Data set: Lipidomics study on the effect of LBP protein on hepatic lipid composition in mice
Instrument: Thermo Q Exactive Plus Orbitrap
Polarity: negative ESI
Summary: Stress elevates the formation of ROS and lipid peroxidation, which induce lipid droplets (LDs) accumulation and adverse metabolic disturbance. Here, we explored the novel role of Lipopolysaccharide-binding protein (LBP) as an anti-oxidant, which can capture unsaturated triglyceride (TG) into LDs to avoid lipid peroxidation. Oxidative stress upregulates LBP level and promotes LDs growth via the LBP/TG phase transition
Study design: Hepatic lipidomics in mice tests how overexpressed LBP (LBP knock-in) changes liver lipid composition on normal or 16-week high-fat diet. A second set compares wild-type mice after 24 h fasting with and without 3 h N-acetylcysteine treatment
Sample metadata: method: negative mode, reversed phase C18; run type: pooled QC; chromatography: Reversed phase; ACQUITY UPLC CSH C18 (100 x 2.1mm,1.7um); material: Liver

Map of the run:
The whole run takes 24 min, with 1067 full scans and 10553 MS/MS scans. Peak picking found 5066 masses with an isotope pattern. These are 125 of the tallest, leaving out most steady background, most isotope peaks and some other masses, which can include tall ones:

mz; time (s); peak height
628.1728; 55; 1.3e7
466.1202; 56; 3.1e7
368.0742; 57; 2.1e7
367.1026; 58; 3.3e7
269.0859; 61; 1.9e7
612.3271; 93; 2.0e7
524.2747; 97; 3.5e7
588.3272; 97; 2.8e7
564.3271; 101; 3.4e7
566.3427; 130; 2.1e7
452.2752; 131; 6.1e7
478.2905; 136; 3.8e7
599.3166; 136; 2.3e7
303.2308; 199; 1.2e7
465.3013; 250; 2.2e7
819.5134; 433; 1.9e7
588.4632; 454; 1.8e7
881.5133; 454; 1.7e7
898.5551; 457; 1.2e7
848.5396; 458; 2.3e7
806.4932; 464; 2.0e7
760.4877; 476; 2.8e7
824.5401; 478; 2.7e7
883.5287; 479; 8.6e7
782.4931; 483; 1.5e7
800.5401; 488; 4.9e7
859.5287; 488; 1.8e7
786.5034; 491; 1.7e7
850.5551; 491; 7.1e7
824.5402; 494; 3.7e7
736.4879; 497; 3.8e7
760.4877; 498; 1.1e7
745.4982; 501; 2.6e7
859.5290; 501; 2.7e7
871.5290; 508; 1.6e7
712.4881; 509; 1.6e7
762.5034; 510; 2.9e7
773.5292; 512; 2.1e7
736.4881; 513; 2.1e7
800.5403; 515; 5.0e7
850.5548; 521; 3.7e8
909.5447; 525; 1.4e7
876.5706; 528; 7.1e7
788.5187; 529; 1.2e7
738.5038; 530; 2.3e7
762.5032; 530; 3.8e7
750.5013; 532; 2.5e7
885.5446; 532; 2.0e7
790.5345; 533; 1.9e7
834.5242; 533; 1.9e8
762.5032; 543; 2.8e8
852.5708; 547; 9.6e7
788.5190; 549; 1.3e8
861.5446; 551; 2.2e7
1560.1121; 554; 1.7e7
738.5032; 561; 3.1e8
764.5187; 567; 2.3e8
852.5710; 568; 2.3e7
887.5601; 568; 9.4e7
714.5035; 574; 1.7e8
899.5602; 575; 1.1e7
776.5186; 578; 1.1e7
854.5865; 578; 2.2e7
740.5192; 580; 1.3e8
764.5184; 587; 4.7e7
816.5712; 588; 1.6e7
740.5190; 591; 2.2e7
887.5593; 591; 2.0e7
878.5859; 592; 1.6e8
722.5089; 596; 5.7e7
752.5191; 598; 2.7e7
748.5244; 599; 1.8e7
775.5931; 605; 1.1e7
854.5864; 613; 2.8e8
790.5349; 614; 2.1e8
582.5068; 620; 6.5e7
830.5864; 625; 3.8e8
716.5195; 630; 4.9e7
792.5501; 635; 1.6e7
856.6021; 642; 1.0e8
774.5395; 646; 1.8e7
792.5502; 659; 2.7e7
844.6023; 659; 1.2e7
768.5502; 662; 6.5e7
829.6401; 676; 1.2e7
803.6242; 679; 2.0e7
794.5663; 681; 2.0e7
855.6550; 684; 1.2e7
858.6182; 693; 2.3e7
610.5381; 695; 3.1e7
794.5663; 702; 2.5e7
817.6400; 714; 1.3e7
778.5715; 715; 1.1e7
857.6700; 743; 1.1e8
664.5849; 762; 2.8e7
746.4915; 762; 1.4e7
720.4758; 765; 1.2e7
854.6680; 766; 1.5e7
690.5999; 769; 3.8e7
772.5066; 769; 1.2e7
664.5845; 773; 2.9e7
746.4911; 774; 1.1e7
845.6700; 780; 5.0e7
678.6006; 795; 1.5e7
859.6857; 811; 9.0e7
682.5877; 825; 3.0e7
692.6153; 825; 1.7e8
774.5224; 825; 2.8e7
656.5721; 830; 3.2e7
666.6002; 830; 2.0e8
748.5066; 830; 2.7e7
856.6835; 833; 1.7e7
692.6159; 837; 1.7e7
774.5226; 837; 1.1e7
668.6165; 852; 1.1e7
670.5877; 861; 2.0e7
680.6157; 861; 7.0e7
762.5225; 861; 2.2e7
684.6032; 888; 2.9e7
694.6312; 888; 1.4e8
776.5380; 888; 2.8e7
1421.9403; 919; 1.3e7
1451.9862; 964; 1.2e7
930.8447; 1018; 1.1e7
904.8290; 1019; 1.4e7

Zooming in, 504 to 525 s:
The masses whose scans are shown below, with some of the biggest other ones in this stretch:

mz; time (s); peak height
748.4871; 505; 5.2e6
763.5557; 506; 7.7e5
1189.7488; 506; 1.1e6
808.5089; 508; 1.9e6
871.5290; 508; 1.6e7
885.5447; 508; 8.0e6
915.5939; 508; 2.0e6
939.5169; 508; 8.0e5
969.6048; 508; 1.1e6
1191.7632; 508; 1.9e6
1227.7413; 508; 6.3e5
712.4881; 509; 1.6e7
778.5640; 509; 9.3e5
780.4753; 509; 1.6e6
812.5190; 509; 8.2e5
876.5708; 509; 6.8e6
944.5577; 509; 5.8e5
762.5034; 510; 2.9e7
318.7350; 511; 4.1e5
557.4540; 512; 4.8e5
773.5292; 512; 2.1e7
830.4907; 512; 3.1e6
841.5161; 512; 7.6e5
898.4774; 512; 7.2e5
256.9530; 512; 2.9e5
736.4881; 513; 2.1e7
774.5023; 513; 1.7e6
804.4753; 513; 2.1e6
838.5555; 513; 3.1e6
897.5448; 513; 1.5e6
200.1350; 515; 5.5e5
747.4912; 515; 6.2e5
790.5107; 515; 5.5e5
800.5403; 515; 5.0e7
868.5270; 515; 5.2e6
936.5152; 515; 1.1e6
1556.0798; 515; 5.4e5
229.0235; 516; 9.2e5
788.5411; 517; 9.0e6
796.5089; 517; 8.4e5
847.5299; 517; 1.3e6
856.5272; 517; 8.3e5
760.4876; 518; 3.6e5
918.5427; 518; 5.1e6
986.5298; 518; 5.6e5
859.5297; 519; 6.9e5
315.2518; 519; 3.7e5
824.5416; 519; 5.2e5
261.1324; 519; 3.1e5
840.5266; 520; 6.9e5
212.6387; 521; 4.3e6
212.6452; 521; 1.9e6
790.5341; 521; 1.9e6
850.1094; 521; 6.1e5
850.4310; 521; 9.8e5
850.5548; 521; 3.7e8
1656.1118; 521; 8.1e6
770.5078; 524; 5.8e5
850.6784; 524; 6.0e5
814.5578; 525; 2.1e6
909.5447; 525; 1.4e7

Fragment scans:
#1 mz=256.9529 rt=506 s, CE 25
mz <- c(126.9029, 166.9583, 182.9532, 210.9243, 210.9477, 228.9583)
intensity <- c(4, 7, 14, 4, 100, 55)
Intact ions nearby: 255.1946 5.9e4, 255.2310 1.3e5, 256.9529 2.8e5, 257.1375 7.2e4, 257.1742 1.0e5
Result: Likely inorganic or metal-containing ion.

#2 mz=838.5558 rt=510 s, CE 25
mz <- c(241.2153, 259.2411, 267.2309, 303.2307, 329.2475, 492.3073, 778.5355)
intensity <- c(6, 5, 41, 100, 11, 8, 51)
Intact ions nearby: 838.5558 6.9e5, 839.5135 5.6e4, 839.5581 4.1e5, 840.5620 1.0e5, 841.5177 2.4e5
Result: phosphatidylcholine; PC 17:1_20:4; C45H80NO8P; [M+HCOO]-. Chain lengths come from the fragments; sn-positions and double-bond positions are open.
Peak formulas, by exact mass: m/z 241.2153 C15H29O2-; m/z 259.2411 C19H31-; m/z 267.2309 C17H31O2-; m/z 303.2307 C20H31O2-; m/z 492.3073 C24H47NO7P-; m/z 778.5355 C44H77NO8P-

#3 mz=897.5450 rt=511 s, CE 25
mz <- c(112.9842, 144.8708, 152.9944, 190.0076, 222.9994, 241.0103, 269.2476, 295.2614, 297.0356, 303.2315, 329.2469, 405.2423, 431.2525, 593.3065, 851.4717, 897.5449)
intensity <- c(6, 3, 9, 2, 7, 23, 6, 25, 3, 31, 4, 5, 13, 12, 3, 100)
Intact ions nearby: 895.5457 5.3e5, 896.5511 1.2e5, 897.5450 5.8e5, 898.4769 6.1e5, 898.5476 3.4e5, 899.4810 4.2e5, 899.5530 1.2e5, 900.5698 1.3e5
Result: [M-H]- of PI 19:1_20:4, C48H83O13P (rule-based lipid annotation).
Peak formulas, by exact mass: m/z 152.9944 C3H6O5P-; m/z 222.9994 C6H8O7P-; m/z 241.0103 C6H10O8P-; m/z 295.2614 C19H35O2-; m/z 297.0356 C9H14O9P-; m/z 303.2315 C20H31O2-; m/z 329.2469 C22H33O2-; m/z 431.2525 C22H40O6P-; m/z 593.3065 C28H50O11P-; m/z 897.5449 precursor

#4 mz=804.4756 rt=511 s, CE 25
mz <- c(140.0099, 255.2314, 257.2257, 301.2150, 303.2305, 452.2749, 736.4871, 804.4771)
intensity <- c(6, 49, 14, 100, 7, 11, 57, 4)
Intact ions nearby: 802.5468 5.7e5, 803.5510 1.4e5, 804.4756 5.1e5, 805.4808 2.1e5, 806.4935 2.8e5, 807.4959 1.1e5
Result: [M-H+HCOONa]- of PE 36:5, C41H72NO8P. This ion alone may not settle the call.
Peak formulas, by exact mass: m/z 255.2314 C16H31O2-; m/z 257.2257 C19H29-; m/z 301.2150 C20H29O2-; m/z 303.2305 C20H31O2-; m/z 736.4871 C41H71NO8P-; m/z 804.4771 precursor

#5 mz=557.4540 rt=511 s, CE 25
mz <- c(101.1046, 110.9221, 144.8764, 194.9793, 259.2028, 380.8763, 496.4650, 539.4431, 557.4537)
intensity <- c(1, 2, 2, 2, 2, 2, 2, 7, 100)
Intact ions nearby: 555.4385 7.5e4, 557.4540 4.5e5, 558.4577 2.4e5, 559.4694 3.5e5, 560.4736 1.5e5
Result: Tentative composition C36H61O4-.

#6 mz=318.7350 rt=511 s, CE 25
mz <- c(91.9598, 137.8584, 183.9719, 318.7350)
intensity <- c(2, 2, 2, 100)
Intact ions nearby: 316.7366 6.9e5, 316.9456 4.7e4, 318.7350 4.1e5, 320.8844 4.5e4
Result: Likely inorganic or metal-containing ion. A better scan would help confirm this.

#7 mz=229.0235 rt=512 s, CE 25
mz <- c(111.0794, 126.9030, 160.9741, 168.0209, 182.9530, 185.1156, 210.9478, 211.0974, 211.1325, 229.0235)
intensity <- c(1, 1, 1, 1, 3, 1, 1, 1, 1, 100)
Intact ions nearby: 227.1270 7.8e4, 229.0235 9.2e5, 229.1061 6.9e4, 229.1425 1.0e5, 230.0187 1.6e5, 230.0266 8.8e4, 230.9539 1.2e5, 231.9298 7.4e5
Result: Likely inorganic or metal-containing ion.

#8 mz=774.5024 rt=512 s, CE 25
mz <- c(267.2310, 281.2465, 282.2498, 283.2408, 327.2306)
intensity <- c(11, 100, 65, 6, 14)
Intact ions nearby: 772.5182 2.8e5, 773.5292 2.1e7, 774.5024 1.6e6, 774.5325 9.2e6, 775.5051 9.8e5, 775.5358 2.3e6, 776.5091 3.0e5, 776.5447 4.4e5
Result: Ion C44H73NO8P-, likely [M-H]- of C44H74NO8P; structure open.
Peak formulas, by exact mass: m/z 267.2310 C17H31O2-; m/z 281.2465 C18H33O2-; m/z 283.2408 C21H31-; m/z 327.2306 C22H31O2-

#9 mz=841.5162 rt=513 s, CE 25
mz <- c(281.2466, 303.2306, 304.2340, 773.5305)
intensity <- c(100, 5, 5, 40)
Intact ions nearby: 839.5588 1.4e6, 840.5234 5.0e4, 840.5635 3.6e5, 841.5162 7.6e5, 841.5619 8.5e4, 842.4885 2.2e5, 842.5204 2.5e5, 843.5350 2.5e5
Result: Tentative composition C43H79NaO12P-.
Peak formulas, by exact mass: m/z 281.2466 C18H33O2-; m/z 303.2306 C20H31O2-

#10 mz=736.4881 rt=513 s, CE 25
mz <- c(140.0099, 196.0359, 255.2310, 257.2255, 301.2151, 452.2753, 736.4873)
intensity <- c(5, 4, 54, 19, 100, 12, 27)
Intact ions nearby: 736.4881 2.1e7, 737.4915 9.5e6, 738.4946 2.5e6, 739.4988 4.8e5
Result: Elutes with scan 4, and together they fit one molecule, C41H72NO8P, as [M-H+HCOONa]- there and [M-H]- here. phosphatidylethanolamine; PE 16:0_20:5; C41H72NO8P; [M-H]-. Double-bond positions are not determined.
Peak formulas, by exact mass: m/z 140.0099 C2H7NO4P-; m/z 196.0359 C5H11NO5P-; m/z 255.2310 C16H31O2-; m/z 257.2255 C19H29-; m/z 301.2151 C20H29O2-; m/z 452.2753 C21H43NO7P-; m/z 736.4873 precursor

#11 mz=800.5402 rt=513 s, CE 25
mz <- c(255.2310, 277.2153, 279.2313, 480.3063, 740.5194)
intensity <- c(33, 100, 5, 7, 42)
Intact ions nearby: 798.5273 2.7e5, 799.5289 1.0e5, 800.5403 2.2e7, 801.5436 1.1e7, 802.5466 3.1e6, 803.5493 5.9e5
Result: Lipid: PC 16:0_18:3 (C42H78NO8P, [M+HCOO]-).
Peak formulas, by exact mass: m/z 255.2310 C16H31O2-; m/z 277.2153 C18H29O2-; m/z 279.2313 C18H31O2-; m/z 480.3063 C23H47NO7P-; m/z 740.5194 C41H75NO8P-

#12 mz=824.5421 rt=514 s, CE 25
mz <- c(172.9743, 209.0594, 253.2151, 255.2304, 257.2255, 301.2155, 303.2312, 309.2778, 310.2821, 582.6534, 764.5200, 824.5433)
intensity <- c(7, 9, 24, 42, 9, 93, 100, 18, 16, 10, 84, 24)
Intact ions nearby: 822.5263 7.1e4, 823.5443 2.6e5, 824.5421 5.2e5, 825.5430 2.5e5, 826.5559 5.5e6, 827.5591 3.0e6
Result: PC 36:5, C44H78NO8P, [M+HCOO]-; phosphatidylcholine by its class-specific fragments.
Peak formulas, by exact mass: m/z 209.0594 C14H9O2-; m/z 253.2151 C16H29O2-; m/z 255.2304 C16H31O2-; m/z 257.2255 C19H29-; m/z 301.2155 C20H29O2-; m/z 303.2312 C20H31O2-; m/z 309.2778 C20H37O2-; m/z 764.5200 C43H75NO8P-; m/z 824.5433 precursor

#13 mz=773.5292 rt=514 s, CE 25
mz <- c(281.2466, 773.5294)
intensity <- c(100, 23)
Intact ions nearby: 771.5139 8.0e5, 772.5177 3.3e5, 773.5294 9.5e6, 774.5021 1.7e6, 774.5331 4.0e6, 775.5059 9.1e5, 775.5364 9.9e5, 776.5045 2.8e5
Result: Ion C42H78O10P-, likely [M-H]- of C42H79O10P; structure open. Likely class: Glycerophospholipids.
Peak formulas, by exact mass: m/z 281.2466 C18H33O2-; m/z 773.5294 precursor

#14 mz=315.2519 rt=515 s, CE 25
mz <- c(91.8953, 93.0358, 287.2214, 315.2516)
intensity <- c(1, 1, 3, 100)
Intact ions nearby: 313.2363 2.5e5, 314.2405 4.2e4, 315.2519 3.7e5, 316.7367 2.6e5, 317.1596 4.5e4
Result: Composition C18H35O4-; not identified further.
Chance of each structure for C18H36O4 [M-H]-: ethyl 9,16-dihydroxyhexadecanoate, CCOC(=O)CCCCCCCC(O)CCCCCCCO (0.07); ethyl 10,16-dihydroxyhexadecanoate, CCOC(=O)CCCCCCCCC(O)CCCCCCO (0.04); none of these (0.89)
Peak formulas, by exact mass: m/z 287.2214 C16H31O4-; m/z 315.2516 precursor

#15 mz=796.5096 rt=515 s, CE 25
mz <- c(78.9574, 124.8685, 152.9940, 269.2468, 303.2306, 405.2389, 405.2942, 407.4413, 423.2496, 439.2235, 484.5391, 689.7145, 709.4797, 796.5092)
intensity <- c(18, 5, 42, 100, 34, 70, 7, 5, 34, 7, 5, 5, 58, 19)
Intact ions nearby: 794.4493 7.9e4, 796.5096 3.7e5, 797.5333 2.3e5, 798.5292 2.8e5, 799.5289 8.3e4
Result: PS 17:0_20:4, C43H76NO10P, [M-H]-; phosphatidylserine by its class-specific fragments.
Peak formulas, by exact mass: m/z 152.9940 C3H6O5P-; m/z 269.2468 C17H33O2-; m/z 303.2306 C20H31O2-; m/z 405.2389 C20H38O6P-; m/z 439.2235 C23H36O6P-; m/z 796.5092 precursor

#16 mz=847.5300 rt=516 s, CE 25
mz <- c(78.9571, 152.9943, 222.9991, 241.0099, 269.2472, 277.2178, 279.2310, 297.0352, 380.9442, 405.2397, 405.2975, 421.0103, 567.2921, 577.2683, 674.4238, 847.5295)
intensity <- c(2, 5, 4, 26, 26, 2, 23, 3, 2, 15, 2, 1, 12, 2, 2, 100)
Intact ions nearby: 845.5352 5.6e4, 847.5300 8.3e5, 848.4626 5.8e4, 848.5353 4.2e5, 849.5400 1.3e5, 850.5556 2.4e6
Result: Lipid: PI 17:0_18:2 (C44H81O13P, [M-H]-).
Peak formulas, by exact mass: m/z 152.9943 C3H6O5P-; m/z 222.9991 C6H8O7P-; m/z 241.0099 C6H10O8P-; m/z 269.2472 C17H33O2-; m/z 279.2310 C18H31O2-; m/z 297.0352 C9H14O9P-; m/z 405.2397 C27H33O3-; m/z 405.2975 C25H41O4-; m/z 847.5295 precursor

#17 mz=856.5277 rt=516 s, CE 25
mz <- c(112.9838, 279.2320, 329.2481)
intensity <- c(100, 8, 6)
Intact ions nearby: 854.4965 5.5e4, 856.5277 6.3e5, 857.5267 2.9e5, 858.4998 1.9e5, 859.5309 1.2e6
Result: Tentative composition C43H80NNaO12P-. This ion alone may not settle the call.
Peak formulas, by exact mass: m/z 112.9838 C2H2NaO4-

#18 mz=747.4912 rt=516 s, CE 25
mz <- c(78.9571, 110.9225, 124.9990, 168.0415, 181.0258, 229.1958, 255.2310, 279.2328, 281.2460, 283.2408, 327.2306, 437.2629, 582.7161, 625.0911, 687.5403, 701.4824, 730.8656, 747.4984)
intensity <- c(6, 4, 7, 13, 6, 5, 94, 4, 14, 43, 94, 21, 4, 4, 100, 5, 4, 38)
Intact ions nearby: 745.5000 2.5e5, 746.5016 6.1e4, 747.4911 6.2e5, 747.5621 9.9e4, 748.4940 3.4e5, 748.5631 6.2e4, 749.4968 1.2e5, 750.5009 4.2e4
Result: Ion C43H72O8P-, likely [M-H]- of C43H73O8P; structure open. Likely class: Glycerophospholipids. A better scan would help confirm this.
Chance of each structure for C43H73O8P [M-H]-: CCC=CCC=CCC=CCC=CCC=CCC=CCCC(=O)OC(COC(=O)CCCCCCCCCCCCCCC)COP(=O)(O)OCC (0.18); CCC=CCC=CCC=CCC=CCC=CCCCC(=O)OC(COC(=O)CCCCCCCC=CCCCCCCCC)COP(=O)(O)OCC (0.06); CCC=CCC=CCC=CCC=CCC=CCC=CCCC(=O)OC(COC(=O)CCCCCCCCCCCCCCCC)COP(=O)(O)OC (0.05); CCC=CCC=CCC=CCC=CCC=CCC=CCCC(=O)OCC(COP(=O)(O)OCC)OC(=O)CCCCCCCCCCCCCCC (in silico) (0.03); none of these (0.68)
Peak formulas, by exact mass: m/z 124.9990 C2H6O4P-; m/z 168.0415 C8H8O4-•; m/z 181.0258 C5H10O5P-; m/z 255.2310 C16H31O2-; m/z 281.2460 C18H33O2-; m/z 283.2408 C21H31-; m/z 327.2306 C22H31O2-; m/z 437.2629 C21H42O7P-; m/z 747.4984 precursor

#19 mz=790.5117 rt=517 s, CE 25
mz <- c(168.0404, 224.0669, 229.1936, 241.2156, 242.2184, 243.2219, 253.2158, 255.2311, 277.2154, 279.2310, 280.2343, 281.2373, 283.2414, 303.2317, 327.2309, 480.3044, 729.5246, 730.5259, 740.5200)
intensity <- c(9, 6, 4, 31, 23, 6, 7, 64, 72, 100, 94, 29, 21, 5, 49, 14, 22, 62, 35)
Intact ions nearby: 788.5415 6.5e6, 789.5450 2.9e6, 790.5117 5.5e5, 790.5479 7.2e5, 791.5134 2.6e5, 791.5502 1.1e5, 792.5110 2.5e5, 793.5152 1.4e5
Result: Appears at about the same time as scan 11, and the two masses fit one molecule, C42H78NO8P, as [M+HCOO]- there and [M+Cl]- here. So this ion is probably C42H78ClNO8P-.
Peak formulas, by exact mass: m/z 229.1936 C17H25-; m/z 241.2156 C15H29O2-; m/z 253.2158 C16H29O2-; m/z 255.2311 C16H31O2-; m/z 277.2154 C18H29O2-; m/z 279.2310 C18H31O2-; m/z 283.2414 C21H31-; m/z 327.2309 C22H31O2-; m/z 480.3044 C23H47NO7P-

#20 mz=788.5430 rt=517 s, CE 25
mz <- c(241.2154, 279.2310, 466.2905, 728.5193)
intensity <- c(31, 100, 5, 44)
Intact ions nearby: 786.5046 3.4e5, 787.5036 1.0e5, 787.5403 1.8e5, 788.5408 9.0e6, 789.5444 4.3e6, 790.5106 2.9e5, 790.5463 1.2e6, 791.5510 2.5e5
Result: phosphatidylcholine; PC 15:0_18:2; C41H78NO8P; [M+HCOO]-.
Peak formulas, by exact mass: m/z 241.2154 C15H29O2-; m/z 279.2310 C18H31O2-; m/z 466.2905 C22H45NO7P-; m/z 728.5193 C40H75NO8P-

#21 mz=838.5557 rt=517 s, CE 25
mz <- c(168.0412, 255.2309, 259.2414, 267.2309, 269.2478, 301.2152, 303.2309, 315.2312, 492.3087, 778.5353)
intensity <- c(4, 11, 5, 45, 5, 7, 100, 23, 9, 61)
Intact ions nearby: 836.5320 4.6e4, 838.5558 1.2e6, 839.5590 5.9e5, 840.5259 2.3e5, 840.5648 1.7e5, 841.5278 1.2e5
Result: Fragments are those of a phosphatidylcholine. Mass fits PC 17:1_20:4, C45H80NO8P, as [M+HCOO]-.
Peak formulas, by exact mass: m/z 168.0412 C4H11NO4P-; m/z 255.2309 C16H31O2-; m/z 259.2414 C19H31-; m/z 267.2309 C17H31O2-; m/z 301.2152 C20H29O2-; m/z 303.2309 C20H31O2-; m/z 315.2312 C21H31O2-; m/z 778.5353 C44H77NO8P-

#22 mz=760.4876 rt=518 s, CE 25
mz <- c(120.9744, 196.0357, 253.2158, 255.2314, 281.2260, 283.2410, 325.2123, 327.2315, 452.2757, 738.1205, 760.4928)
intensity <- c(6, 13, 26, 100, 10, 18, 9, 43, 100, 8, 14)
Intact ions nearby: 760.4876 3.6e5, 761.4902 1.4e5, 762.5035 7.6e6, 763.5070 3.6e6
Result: PE 16:1_22:6, C43H72NO8P, [M-H]-; phosphatidylethanolamine by its class-specific fragments.
Peak formulas, by exact mass: m/z 196.0357 C5H11NO5P-; m/z 253.2158 C16H29O2-; m/z 255.2314 C16H31O2-; m/z 281.2260 C21H29-; m/z 283.2410 C21H31-; m/z 325.2123 C15H34O5P-; m/z 327.2315 C22H31O2-; m/z 452.2757 C21H43NO7P-; m/z 760.4928 precursor

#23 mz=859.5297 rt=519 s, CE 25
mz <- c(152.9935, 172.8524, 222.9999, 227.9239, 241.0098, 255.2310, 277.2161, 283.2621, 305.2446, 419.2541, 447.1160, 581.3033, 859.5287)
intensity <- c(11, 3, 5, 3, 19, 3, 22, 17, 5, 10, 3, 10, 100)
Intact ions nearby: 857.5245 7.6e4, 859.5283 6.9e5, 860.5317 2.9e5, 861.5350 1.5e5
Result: PI 18:0_18:3, C45H81O13P, [M-H]-; phosphatidylinositol by its class-specific fragments.
Peak formulas, by exact mass: m/z 222.9999 C6H8O7P-; m/z 241.0098 C6H10O8P-; m/z 255.2310 C16H31O2-; m/z 277.2161 C18H29O2-; m/z 283.2621 C18H35O2-; m/z 419.2541 C21H40O6P-; m/z 581.3033 C27H50O11P-; m/z 859.5287 precursor

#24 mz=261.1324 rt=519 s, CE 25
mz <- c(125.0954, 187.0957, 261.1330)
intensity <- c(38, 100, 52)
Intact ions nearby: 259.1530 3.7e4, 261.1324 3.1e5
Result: Tentative composition C12H21O6-. A better scan would help confirm this.
Peak formulas, by exact mass: m/z 125.0954 C8H13O-; m/z 187.0957 C9H15O4-; m/z 261.1330 precursor

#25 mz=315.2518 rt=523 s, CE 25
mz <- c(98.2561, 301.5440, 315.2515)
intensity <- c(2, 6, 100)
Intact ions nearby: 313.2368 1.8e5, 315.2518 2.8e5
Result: Composition C18H35O4-; not identified further. A better scan would help confirm this.

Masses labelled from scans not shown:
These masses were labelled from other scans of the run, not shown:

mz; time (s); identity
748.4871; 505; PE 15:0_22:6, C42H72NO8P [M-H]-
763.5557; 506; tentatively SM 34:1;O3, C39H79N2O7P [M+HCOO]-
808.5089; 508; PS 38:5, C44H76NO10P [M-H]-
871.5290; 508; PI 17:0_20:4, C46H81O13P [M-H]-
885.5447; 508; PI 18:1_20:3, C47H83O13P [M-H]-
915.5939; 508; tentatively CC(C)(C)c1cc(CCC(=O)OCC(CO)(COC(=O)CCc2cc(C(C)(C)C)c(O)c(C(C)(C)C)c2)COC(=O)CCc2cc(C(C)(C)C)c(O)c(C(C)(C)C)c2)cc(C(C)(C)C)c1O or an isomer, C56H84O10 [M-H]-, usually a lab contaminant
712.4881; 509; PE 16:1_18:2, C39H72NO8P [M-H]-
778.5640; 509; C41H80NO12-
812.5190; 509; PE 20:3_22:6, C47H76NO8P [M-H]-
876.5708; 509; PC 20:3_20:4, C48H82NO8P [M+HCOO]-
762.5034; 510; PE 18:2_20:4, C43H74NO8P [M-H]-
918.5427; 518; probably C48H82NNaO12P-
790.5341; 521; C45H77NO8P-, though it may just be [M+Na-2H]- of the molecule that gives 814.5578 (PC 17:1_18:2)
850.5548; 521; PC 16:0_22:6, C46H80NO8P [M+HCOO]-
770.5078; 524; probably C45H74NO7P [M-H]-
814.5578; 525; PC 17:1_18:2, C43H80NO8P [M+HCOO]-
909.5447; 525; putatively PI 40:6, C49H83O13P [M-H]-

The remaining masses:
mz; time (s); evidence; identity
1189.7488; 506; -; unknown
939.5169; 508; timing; probably [M-H+HCOONa]- of the molecule that gives 871.5290 (PI 17:0_20:4)
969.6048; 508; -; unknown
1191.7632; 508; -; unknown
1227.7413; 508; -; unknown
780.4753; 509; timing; probably [M-H+HCOONa]- of the molecule that gives 712.4881 (PE 16:1_18:2)
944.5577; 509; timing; probably [M+HCOO+HCOONa]- of the molecule that gives 876.5708 (PC 20:3_20:4)
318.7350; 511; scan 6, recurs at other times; probably an inorganic or metal-containing ion (perhaps background, or a peak's tail)
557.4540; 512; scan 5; tentatively C36H61O4-
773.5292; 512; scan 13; probably C42H79O10P [M-H]-
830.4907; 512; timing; probably [M-H+HCOONa]- of the molecule that gives 762.5034 (PE 18:2_20:4)
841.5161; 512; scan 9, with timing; probably [M-H+HCOONa]- of the molecule that gives 773.5292 (C42H79O10P)
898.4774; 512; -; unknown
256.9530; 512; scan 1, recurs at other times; probably an inorganic or metal-containing ion (perhaps background, or a peak's tail)
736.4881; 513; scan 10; PE 16:0_20:5, C41H72NO8P [M-H]-
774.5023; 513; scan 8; probably C44H74NO8P [M-H]-
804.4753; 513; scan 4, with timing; probably [M-H+HCOONa]- of the molecule that gives 736.4881 (PE 16:0_20:5)
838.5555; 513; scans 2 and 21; PC 17:1_20:4, C45H80NO8P [M+HCOO]-
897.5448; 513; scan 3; PI 19:1_20:4, C48H83O13P [M-H]-
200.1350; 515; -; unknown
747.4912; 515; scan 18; probably C43H73O8P [M-H]-
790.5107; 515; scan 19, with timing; probably [M+Cl]- of the molecule that gives 800.5403 (PC 16:0_18:3)
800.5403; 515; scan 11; PC 16:0_18:3, C42H78NO8P [M+HCOO]-
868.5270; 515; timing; probably [M+HCOO+HCOONa]- of the molecule that gives 800.5403 (PC 16:0_18:3)
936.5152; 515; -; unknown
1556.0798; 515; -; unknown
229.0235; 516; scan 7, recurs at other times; probably an inorganic or metal-containing ion (perhaps background, or a peak's tail)
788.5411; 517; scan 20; PC 15:0_18:2, C41H78NO8P [M+HCOO]-
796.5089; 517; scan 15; PS 17:0_20:4, C43H76NO10P [M-H]-
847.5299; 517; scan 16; PI 17:0_18:2, C44H81O13P [M-H]-
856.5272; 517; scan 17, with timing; probably [M+HCOO+HCOONa]- of the molecule that gives 788.5411 (PC 15:0_18:2)
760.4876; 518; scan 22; PE 16:1_22:6, C43H72NO8P [M-H]-
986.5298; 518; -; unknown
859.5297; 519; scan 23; PI 18:0_18:3, C45H81O13P [M-H]-
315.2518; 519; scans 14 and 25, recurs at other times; C18H35O4- (perhaps background, or a peak's tail)
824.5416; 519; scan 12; PC 36:5, C44H78NO8P [M+HCOO]-
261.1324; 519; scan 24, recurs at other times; tentatively C12H21O6- (perhaps background, or a peak's tail)
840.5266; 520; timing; probably [M+Cl]- of the molecule that gives 850.5548 (PC 16:0_22:6)
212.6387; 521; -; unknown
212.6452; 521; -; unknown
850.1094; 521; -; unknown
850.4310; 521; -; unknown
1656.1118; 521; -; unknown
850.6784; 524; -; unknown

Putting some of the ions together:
- At 508 s, 2 masses probably come from one molecule, PI 17:0_20:4 (C46H81O13P): 871.5290 [M-H]- and 939.5169 [M-H+HCOONa]-.
- At 509 s, 2 masses probably come from one molecule, PE 16:1_18:2 (C39H72NO8P): 712.4881 [M-H]- and 780.4753 [M-H+HCOONa]-.
- At 509 s, 2 masses probably come from one molecule, PC 20:3_20:4 (C48H82NO8P): 876.5708 [M+HCOO]- and 944.5577 [M+HCOO+HCOONa]-.
- At 510 s, 2 masses probably come from one molecule, PE 18:2_20:4 (C43H74NO8P): 762.5034 [M-H]- and 830.4907 [M-H+HCOONa]-.
- At 512 s, 2 masses probably come from one molecule, C42H79O10P: 773.5292 [M-H]- and 841.5161 [M-H+HCOONa]-.
- At 513 s, 2 masses probably come from one molecule, PE 16:0_20:5 (C41H72NO8P): 736.4881 [M-H]- and 804.4753 [M-H+HCOONa]-.
- At 515 s, 3 masses probably come from one molecule, PC 16:0_18:3 (C42H78NO8P): 800.5403 [M+HCOO]-, 790.5107 [M+Cl]- and 868.5270 [M+HCOO+HCOONa]-.
- At 517 s, 2 masses probably come from one molecule, PC 15:0_18:2 (C41H78NO8P): 788.5411 [M+HCOO]- and 856.5272 [M+HCOO+HCOONa]-.
- At 521 s, 2 masses probably come from one molecule, PC 16:0_22:6 (C46H80NO8P): 850.5548 [M+HCOO]- and 840.5266 [M+Cl]-.